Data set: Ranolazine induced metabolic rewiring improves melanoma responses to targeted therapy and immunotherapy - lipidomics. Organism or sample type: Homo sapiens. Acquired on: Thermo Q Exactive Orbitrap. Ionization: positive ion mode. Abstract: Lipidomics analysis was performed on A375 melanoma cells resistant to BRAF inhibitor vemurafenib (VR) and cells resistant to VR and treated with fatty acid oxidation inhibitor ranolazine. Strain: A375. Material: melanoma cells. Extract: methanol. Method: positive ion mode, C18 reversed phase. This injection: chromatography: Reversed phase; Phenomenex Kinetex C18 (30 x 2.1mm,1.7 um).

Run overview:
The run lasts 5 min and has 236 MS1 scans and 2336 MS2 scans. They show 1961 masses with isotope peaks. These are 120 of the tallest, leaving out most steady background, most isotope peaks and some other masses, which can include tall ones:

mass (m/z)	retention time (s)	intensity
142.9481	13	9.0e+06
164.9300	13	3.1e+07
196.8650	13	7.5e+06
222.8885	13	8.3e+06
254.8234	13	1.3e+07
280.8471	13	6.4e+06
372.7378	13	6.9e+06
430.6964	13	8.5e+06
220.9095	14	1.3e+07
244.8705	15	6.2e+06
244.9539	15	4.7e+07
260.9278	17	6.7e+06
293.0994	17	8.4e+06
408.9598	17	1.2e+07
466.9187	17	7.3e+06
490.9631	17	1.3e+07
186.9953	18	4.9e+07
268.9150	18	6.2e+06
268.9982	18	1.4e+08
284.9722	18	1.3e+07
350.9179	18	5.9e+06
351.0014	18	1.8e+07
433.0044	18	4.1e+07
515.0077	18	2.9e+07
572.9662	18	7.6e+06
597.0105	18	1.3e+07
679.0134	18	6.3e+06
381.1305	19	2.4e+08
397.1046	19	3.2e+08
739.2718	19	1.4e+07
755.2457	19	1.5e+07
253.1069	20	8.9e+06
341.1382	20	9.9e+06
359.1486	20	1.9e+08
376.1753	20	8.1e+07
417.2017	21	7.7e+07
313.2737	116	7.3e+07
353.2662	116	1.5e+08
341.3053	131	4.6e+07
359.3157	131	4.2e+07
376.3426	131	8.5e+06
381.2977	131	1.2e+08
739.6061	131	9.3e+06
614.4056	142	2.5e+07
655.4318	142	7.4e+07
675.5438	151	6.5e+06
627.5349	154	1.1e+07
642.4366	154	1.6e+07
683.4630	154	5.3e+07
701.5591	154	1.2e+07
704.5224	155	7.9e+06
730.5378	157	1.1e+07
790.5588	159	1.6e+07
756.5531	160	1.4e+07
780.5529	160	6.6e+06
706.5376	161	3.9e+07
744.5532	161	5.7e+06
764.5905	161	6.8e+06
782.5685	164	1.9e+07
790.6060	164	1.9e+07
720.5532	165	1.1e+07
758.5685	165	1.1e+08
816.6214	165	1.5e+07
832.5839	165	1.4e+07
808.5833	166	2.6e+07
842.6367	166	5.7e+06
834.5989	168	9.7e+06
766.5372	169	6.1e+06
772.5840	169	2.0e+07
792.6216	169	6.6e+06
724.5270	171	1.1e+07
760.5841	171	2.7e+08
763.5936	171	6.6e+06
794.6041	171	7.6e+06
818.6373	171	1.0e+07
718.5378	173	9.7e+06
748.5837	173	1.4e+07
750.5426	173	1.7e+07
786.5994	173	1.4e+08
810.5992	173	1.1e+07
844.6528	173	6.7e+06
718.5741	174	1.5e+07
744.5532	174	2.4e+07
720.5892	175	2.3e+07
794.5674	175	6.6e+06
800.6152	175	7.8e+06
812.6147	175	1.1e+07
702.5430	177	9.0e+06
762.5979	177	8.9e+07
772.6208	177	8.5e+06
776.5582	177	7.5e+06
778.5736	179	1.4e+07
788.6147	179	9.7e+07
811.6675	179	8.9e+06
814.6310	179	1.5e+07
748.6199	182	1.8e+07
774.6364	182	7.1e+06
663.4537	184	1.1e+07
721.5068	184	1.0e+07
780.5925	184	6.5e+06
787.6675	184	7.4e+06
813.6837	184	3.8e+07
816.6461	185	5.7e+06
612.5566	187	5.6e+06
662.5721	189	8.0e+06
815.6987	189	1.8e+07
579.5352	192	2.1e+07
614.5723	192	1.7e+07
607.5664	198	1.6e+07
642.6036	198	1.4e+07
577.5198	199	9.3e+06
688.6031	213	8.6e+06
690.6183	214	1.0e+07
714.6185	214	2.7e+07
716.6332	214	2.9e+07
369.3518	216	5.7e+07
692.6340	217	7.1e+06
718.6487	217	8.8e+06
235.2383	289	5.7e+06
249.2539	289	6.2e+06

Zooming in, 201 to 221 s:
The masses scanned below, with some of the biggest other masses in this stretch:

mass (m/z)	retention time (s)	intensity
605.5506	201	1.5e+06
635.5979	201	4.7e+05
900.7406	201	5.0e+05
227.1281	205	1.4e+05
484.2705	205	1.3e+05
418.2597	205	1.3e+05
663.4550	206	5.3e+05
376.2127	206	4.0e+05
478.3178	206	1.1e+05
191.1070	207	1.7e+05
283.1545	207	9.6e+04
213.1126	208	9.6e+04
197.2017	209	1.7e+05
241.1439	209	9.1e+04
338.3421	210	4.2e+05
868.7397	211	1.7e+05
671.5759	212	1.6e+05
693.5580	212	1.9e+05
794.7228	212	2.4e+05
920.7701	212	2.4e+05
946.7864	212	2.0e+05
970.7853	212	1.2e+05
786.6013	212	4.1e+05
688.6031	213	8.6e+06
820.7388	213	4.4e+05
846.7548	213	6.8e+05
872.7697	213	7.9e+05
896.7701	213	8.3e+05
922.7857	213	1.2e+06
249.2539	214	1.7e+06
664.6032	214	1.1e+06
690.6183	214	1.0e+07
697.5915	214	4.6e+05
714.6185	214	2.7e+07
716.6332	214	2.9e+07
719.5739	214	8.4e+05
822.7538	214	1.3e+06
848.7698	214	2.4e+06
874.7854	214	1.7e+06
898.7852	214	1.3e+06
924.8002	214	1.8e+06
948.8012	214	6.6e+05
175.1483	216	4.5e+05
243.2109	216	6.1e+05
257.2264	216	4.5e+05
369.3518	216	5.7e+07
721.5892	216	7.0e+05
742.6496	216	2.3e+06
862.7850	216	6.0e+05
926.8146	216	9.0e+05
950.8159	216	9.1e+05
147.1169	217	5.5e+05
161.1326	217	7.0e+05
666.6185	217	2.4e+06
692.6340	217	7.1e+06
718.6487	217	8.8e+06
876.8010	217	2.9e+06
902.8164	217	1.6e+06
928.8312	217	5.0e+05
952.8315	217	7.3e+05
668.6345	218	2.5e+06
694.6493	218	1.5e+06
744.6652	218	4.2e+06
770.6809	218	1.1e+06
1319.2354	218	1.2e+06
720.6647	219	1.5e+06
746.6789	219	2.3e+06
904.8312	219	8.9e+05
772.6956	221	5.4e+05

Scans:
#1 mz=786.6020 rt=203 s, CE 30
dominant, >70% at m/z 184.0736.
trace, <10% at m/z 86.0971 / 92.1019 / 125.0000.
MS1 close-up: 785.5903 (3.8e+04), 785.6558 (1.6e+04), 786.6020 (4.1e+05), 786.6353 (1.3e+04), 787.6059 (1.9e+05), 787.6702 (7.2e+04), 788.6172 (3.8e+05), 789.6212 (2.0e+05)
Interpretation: PC 36:2, C44H84NO8P, [M+H]+; phosphatidylcholine by its class-specific fragments.
Peaks:
  86.0971 C5H12N+
  125.0000 C2H6O4P+
  184.0736 C5H15NO4P+

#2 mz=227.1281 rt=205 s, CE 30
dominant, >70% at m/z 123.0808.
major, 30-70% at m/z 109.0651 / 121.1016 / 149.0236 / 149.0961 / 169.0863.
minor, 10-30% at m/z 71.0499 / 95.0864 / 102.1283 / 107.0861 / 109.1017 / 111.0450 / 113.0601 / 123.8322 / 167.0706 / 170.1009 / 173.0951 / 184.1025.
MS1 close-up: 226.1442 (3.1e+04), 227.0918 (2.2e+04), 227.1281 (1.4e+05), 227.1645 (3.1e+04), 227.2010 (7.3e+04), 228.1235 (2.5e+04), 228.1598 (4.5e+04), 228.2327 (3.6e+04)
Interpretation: Tentative composition C12H19O4+. (p = 0.80) The spectrum may be mixed.
Peaks:
  71.0499 C4H7O+
  95.0864 C7H11+
  107.0861 C8H11+
  109.0651 C7H9O+
  109.1017 C8H13+
  111.0450 C6H7O2+
  113.0601 C6H9O2+
  121.1016 C9H13+
  123.0808 C8H11O+
  149.0961 C10H13O+ (C2H6O3 lost)
  167.0706 C9H11O3+ (C3H8O lost)
  169.0863 C9H13O3+ (C3H6O lost)

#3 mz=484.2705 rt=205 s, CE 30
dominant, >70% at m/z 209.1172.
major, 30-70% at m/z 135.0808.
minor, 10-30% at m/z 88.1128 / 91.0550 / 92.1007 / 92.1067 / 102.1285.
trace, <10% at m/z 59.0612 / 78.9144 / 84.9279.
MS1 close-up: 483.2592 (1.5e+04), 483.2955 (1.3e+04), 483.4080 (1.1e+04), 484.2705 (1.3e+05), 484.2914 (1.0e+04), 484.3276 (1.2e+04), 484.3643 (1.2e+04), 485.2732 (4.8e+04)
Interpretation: Composition C28H38NO6+; not identified further. This scan alone may not settle the call.

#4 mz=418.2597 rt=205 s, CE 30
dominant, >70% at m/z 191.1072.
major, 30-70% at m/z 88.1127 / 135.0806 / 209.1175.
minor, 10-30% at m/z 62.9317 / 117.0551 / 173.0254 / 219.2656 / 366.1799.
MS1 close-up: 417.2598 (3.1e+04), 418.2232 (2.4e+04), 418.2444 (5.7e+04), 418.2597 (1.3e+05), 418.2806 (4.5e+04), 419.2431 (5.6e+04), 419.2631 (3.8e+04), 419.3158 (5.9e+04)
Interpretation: Composition C24H36NO5+; not identified further. This scan alone may not settle the call. (p = 0.98) The spectrum may be mixed.
Peaks:
  117.0551 C5H9O3+
  135.0806 C9H11O+
  191.1072 C12H15O2+
  209.1175 C12H17O3+

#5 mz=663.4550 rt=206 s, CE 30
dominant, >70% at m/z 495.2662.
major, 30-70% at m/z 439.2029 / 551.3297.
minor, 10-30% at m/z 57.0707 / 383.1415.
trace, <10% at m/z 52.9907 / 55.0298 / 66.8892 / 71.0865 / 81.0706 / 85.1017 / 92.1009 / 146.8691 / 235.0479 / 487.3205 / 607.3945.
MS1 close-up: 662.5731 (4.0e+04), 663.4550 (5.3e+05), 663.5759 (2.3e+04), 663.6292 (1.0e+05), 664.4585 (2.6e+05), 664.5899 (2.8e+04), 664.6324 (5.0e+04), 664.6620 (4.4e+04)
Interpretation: Composition C42H64O4P+; not identified further. This scan alone may not settle the call.

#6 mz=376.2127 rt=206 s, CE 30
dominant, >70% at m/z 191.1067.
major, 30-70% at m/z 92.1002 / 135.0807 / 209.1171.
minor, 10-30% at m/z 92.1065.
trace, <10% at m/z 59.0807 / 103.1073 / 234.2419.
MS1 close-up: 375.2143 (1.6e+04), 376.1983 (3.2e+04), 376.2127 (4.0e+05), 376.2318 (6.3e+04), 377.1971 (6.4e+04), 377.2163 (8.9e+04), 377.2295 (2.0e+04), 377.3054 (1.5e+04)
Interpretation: Composition C21H30NO5+; not identified further. Another ion of the same compound would help confirm this.

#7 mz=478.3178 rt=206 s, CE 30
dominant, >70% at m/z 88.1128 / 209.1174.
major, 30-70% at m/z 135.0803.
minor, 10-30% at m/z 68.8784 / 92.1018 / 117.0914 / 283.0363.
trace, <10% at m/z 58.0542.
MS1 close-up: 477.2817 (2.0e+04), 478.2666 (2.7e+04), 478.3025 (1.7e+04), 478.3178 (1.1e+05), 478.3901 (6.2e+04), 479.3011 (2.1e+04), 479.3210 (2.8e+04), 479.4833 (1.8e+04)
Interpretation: Tentative composition C27H44NO6+. The spectrum may be mixed.

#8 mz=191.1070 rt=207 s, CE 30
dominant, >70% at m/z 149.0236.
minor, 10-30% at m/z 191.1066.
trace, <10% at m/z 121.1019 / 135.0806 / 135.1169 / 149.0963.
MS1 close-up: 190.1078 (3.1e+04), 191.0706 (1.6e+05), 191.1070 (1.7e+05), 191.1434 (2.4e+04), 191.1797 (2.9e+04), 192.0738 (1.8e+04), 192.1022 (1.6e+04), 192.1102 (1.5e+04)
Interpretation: Composition C12H15O2+; not identified further. Another ion of the same compound would help confirm this. Much of the strong signal is not assigned to this ion. The spectrum may be mixed.

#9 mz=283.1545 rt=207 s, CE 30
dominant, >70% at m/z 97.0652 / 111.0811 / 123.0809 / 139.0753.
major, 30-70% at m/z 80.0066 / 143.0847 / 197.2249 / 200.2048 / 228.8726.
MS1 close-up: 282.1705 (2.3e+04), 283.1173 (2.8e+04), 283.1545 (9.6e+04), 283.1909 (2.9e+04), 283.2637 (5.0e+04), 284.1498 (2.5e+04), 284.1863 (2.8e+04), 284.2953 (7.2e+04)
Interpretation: Tentative composition C15H23O5+. (p = 0.68) The spectrum may be mixed.
Peaks:
  97.0652 C6H9O+
  111.0811 C7H11O+
  123.0809 C8H11O+
  139.0753 C8H11O2+
Ranked candidates for C15H22O5 [M+H]+:
  C=C1C2OC3C=C(C)C(O)CC3(CO)C1(C)C(O)C2O: 0.14
  bis(prop-2-enyl) 4-acetylheptanedioate, C=CCOC(=O)CCC(CCC(=O)OCC=C)C(C)=O: 0.06
  not listed: 0.80

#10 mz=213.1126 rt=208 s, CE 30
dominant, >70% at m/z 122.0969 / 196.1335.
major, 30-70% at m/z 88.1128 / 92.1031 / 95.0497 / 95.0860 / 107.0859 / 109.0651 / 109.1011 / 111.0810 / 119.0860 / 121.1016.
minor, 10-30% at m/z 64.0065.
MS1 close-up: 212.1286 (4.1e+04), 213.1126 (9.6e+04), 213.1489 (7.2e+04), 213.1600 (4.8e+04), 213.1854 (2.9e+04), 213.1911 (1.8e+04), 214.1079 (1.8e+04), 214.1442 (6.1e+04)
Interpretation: Tentative composition C11H17O4+. The call may need more than this one scan. (p = 0.80) The spectrum may be mixed.
Peaks:
  95.0497 C6H7O+
  95.0860 C7H11+
  107.0859 C8H11+
  109.0651 C7H9O+
  109.1011 C8H13+
  111.0810 C7H11O+
  119.0860 C9H11+ (C2H6O4 lost)
  121.1016 C9H13+ (C2H4O4 lost)

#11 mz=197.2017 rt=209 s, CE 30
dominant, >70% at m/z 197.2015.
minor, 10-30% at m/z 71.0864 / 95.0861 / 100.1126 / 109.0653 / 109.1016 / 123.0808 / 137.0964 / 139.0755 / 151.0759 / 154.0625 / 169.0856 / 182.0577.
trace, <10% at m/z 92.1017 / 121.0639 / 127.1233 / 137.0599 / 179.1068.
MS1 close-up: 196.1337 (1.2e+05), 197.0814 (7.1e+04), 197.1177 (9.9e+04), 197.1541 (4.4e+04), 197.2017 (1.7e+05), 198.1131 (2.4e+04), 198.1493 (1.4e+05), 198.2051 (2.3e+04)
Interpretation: Low-mass fragments fit 127.1233 C7H15N2+, 109.1016 C8H13+, 100.1126 C6H14N+, 95.0861 C7H11+, 71.0864 C5H11+. No confident formula. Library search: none. The spectrum may be mixed.

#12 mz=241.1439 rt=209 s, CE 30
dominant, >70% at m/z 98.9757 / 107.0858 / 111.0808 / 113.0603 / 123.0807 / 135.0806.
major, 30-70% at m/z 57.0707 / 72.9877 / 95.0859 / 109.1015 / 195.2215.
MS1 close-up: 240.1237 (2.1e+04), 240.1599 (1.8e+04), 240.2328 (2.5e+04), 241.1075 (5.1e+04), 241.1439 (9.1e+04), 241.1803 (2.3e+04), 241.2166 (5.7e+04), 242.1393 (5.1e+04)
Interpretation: Tentative composition C13H21O4+. The call may need more than this one scan. (p = 0.78) The spectrum may be mixed.
Peaks:
  57.0707 C4H9+
  95.0859 C7H11+
  107.0858 C8H11+
  109.1015 C8H13+
  111.0808 C7H11O+
  113.0603 C6H9O2+
  123.0807 C8H11O+
  135.0806 C9H11O+

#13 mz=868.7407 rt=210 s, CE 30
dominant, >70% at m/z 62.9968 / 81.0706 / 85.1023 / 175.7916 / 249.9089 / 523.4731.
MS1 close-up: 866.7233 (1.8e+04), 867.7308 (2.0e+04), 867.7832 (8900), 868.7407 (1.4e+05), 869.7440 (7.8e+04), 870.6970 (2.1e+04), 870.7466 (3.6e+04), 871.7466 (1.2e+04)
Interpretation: Tentative composition C55H98NO6+.
Peaks:
  81.0706 C6H9+
  85.1023 C6H13+
  523.4731 C33H63O4+

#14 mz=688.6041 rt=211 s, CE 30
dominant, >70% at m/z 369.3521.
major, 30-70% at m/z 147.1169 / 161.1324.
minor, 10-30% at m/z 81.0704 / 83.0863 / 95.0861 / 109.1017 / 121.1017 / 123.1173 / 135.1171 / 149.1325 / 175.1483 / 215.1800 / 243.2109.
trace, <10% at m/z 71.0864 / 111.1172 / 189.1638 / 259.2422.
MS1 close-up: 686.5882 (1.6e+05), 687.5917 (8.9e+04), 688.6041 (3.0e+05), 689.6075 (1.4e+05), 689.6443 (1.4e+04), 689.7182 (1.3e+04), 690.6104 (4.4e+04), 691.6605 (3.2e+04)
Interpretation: Fragments are those of a cholesteryl ester. Mass fits CE 20:5, C47H74O2, as [M+NH4]+. Double-bond position and branching are not determined.
Peaks:
  71.0864 C5H11+
  81.0704 C6H9+
  83.0863 C6H11+
  95.0861 C7H11+
  109.1017 C8H13+
  111.1172 C8H15+
  121.1017 C9H13+
  123.1173 C9H15+
  135.1171 C10H15+
  147.1169 C11H15+
  149.1325 C11H17+
  161.1324 C12H17+
  175.1483 C13H19+
  215.1800 C16H23+

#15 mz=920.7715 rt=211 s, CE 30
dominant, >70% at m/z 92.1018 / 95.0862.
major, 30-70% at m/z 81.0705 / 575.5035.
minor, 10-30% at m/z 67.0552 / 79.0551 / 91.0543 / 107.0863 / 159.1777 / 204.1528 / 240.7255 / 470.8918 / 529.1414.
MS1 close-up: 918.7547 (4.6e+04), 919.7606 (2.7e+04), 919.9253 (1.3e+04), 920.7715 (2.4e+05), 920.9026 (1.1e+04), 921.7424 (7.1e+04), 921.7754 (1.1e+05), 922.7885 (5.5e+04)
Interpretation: Composition C59H102NO6+; not identified further.

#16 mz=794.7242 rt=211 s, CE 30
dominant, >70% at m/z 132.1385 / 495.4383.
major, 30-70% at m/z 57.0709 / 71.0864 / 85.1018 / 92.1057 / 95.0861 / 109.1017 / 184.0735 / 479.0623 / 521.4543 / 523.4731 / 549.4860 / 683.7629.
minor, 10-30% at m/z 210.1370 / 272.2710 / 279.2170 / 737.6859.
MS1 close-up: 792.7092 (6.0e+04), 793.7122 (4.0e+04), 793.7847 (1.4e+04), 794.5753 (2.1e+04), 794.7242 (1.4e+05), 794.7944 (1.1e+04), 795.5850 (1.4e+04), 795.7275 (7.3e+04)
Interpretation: Low-mass fragments fit 132.1385 C7H18NO+, 109.1017 C8H13+, 95.0861 C7H11+, 85.1018 C6H13+, 71.0864 C5H11+, 57.0709 C4H9+. No confident formula. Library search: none.

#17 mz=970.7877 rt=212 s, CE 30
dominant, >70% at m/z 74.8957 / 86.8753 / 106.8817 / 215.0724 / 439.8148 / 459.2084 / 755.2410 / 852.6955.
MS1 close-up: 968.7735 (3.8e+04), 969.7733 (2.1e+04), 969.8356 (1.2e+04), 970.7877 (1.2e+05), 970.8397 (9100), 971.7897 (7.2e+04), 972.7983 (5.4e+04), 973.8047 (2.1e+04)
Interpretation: Tentative composition C63H104NO6+. Much of the strong signal is not assigned to this ion.

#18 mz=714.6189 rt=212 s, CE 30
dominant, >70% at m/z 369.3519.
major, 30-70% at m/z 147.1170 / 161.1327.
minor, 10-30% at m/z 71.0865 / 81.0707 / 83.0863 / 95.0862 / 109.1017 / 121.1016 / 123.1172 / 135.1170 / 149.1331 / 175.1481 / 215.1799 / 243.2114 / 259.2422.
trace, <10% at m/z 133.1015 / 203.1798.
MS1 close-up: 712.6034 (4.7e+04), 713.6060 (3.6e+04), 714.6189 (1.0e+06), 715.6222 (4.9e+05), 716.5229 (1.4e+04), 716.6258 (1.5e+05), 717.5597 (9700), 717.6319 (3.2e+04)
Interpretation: Fragments are those of a cholesteryl ester. Mass fits CE 22:6, C49H76O2, as [M+NH4]+. Double-bond position and branching are not determined.
Peaks:
  71.0865 C5H11+
  81.0707 C6H9+
  83.0863 C6H11+
  95.0862 C7H11+
  109.1017 C8H13+
  121.1016 C9H13+
  123.1172 C9H15+
  133.1015 C10H13+
  135.1170 C10H15+
  147.1170 C11H15+
  149.1331 C11H17+
  161.1327 C12H17+
  203.1798 C15H23+
  215.1799 C16H23+
  243.2114 C18H27+

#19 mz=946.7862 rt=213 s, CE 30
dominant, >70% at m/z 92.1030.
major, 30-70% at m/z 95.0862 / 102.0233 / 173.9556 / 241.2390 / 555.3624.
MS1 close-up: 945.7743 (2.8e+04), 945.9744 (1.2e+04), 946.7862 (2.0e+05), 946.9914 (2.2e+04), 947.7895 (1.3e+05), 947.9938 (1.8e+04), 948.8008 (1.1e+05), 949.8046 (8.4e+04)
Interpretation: Tentative composition C59H105NNaO6+. Another ion of the same compound would help confirm this. Much of the strong signal is not assigned to this ion.

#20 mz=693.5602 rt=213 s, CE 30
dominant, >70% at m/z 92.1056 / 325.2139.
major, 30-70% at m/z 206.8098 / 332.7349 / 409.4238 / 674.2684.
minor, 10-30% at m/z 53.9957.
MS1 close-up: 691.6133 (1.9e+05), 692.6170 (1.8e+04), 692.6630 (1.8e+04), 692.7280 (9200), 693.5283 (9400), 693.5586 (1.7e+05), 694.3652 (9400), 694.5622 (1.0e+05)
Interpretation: Comes out with scan 14, and together they fit one molecule, C47H74O2, as [M+NH4]+ there and [M+Na]+ here. That would make the ion C47H74NaO2+.

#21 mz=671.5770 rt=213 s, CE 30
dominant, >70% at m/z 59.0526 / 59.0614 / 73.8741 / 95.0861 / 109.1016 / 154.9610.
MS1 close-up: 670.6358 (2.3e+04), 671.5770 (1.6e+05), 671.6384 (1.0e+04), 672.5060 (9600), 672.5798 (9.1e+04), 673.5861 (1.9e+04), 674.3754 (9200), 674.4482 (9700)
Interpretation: Tentative composition C47H75O2+. Another ion of the same compound would help confirm this. Much of the strong signal is not assigned to this ion.

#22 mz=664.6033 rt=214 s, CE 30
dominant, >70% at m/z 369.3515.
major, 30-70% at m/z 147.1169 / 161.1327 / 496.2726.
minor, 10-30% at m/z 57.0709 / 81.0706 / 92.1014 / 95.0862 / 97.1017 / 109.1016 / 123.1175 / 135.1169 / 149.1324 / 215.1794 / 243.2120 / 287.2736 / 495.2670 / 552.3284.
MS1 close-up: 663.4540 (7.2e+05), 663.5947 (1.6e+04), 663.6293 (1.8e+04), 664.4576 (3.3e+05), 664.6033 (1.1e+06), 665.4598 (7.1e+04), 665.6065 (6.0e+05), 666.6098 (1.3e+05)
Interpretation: CE 18:3, C45H74O2, [M+NH4]+; cholesteryl ester by its class-specific fragments.
Peaks:
  57.0709 C4H9+
  81.0706 C6H9+
  95.0862 C7H11+
  97.1017 C7H13+
  109.1016 C8H13+
  123.1175 C9H15+
  135.1169 C10H15+
  147.1169 C11H15+
  149.1324 C11H17+
  161.1327 C12H17+
  243.2120 C18H27+

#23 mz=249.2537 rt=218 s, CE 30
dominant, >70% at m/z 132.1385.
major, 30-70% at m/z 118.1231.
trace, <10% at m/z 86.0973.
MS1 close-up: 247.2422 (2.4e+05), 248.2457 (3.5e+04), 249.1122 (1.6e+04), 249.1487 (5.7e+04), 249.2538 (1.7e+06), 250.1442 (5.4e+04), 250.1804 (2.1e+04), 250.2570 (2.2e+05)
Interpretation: Low-mass fragments fit 132.1385 C7H18NO+, 118.1231 C6H16NO+. No confident formula. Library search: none.

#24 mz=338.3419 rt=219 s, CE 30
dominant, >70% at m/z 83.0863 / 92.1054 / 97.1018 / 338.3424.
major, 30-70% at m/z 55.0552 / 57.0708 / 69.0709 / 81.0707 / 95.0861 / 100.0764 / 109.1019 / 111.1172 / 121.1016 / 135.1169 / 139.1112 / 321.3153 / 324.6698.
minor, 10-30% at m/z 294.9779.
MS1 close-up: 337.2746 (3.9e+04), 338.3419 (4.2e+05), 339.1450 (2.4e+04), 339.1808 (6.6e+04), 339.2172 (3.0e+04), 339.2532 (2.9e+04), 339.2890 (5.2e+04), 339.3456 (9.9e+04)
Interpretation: A weak lead: FA 22:1 amide, C22H43NO, [M+H]+. (p = 0.60).
Peaks:
  55.0552 C4H7+
  57.0708 C4H9+
  69.0709 C5H9+
  81.0707 C6H9+
  83.0863 C6H11+
  95.0861 C7H11+
  97.1018 C7H13+
  100.0764 C5H10NO+
  109.1019 C8H13+
  111.1172 C8H15+
  121.1016 C9H13+
  135.1169 C10H15+
  338.3424 precursor

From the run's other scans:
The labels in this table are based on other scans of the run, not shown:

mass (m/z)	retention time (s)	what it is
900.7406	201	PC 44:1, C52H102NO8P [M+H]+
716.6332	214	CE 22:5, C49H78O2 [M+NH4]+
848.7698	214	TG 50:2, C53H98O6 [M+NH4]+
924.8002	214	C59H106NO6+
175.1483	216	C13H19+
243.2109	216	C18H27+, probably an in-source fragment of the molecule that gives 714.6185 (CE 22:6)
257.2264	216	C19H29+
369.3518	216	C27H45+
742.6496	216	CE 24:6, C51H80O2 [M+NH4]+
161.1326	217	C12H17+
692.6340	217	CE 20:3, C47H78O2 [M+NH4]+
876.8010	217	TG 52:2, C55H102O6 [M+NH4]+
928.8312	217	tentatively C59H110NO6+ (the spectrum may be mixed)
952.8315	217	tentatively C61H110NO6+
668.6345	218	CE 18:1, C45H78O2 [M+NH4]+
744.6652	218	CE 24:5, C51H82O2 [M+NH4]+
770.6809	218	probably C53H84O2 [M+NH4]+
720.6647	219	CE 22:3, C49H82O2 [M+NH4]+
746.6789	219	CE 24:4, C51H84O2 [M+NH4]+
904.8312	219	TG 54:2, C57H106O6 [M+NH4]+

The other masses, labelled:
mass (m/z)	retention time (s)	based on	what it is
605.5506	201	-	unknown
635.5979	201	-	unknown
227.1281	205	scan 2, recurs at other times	tentatively C12H19O4+ (the spectrum may be mixed) (perhaps background, or a peak's tail)
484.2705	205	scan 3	probably C28H38NO6+
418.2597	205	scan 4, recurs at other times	probably C24H36NO5+ (the spectrum may be mixed) (perhaps background, or a peak's tail)
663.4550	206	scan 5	probably C42H64O4P+
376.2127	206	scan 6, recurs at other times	probably C21H30NO5+ (perhaps background, or a peak's tail)
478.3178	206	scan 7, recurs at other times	tentatively C27H44NO6+ (the spectrum may be mixed) (perhaps background, or a peak's tail)
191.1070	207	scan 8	probably C12H15O2+ (the spectrum may be mixed)
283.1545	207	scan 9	tentatively C15H23O5+ (the spectrum may be mixed)
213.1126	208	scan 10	tentatively C11H17O4+ (the spectrum may be mixed)
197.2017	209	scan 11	unknown
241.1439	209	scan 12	tentatively C13H21O4+ (the spectrum may be mixed)
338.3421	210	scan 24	tentatively FA 22:1 amide, C22H43NO [M+H]+, usually a lab contaminant
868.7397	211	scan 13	tentatively C55H98NO6+
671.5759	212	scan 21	tentatively C47H75O2+ (the spectrum may be mixed)
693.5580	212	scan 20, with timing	probably [M+Na]+ of the molecule that gives 688.6031 (CE 20:5)
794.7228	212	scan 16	unknown
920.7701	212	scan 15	probably C59H102NO6+
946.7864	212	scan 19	tentatively C59H105NNaO6+ (the spectrum may be mixed)
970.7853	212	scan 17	tentatively C63H104NO6+ (the spectrum may be mixed)
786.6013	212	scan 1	PC 36:2, C44H84NO8P [M+H]+
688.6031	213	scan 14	CE 20:5, C47H74O2 [M+NH4]+
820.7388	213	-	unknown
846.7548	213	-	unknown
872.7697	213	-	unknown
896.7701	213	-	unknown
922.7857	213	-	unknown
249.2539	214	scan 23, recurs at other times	unknown (perhaps background, or a peak's tail)
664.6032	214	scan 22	CE 18:3, C45H74O2 [M+NH4]+
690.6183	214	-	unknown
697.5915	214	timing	probably [M+H]+ of the molecule that gives 714.6185 (CE 22:6)
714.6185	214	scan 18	CE 22:6, C49H76O2 [M+NH4]+
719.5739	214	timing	probably [M+Na]+ of the molecule that gives 714.6185 (CE 22:6)
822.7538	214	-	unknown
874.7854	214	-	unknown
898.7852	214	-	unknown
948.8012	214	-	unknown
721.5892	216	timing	probably [M+Na]+ of the molecule that gives 716.6332 (CE 22:5)
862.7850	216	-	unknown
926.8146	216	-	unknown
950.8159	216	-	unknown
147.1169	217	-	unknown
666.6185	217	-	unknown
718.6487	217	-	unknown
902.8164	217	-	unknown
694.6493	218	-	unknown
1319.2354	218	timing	probably [2M+NH4]+ of the molecule that gives 668.6345 (CE 18:1)
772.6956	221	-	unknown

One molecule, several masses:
- At 213 s, 2 masses probably come from one molecule, CE 20:5 (C47H74O2): 688.6031 [M+NH4]+ and 693.5580 [M+Na]+.
- At 214 s, 4 masses probably come from one molecule, CE 22:6 (C49H76O2): 714.6185 [M+NH4]+, 697.5915 [M+H]+, 719.5739 [M+Na]+ and 243.2109 fragment.
- At 214 s, 2 masses probably come from one molecule, CE 22:5 (C49H78O2): 716.6332 [M+NH4]+ and 721.5892 [M+Na]+.
- At 218 s, 2 masses probably come from one molecule, CE 18:1 (C45H78O2): 668.6345 [M+NH4]+ and 1319.2354 [2M+NH4]+.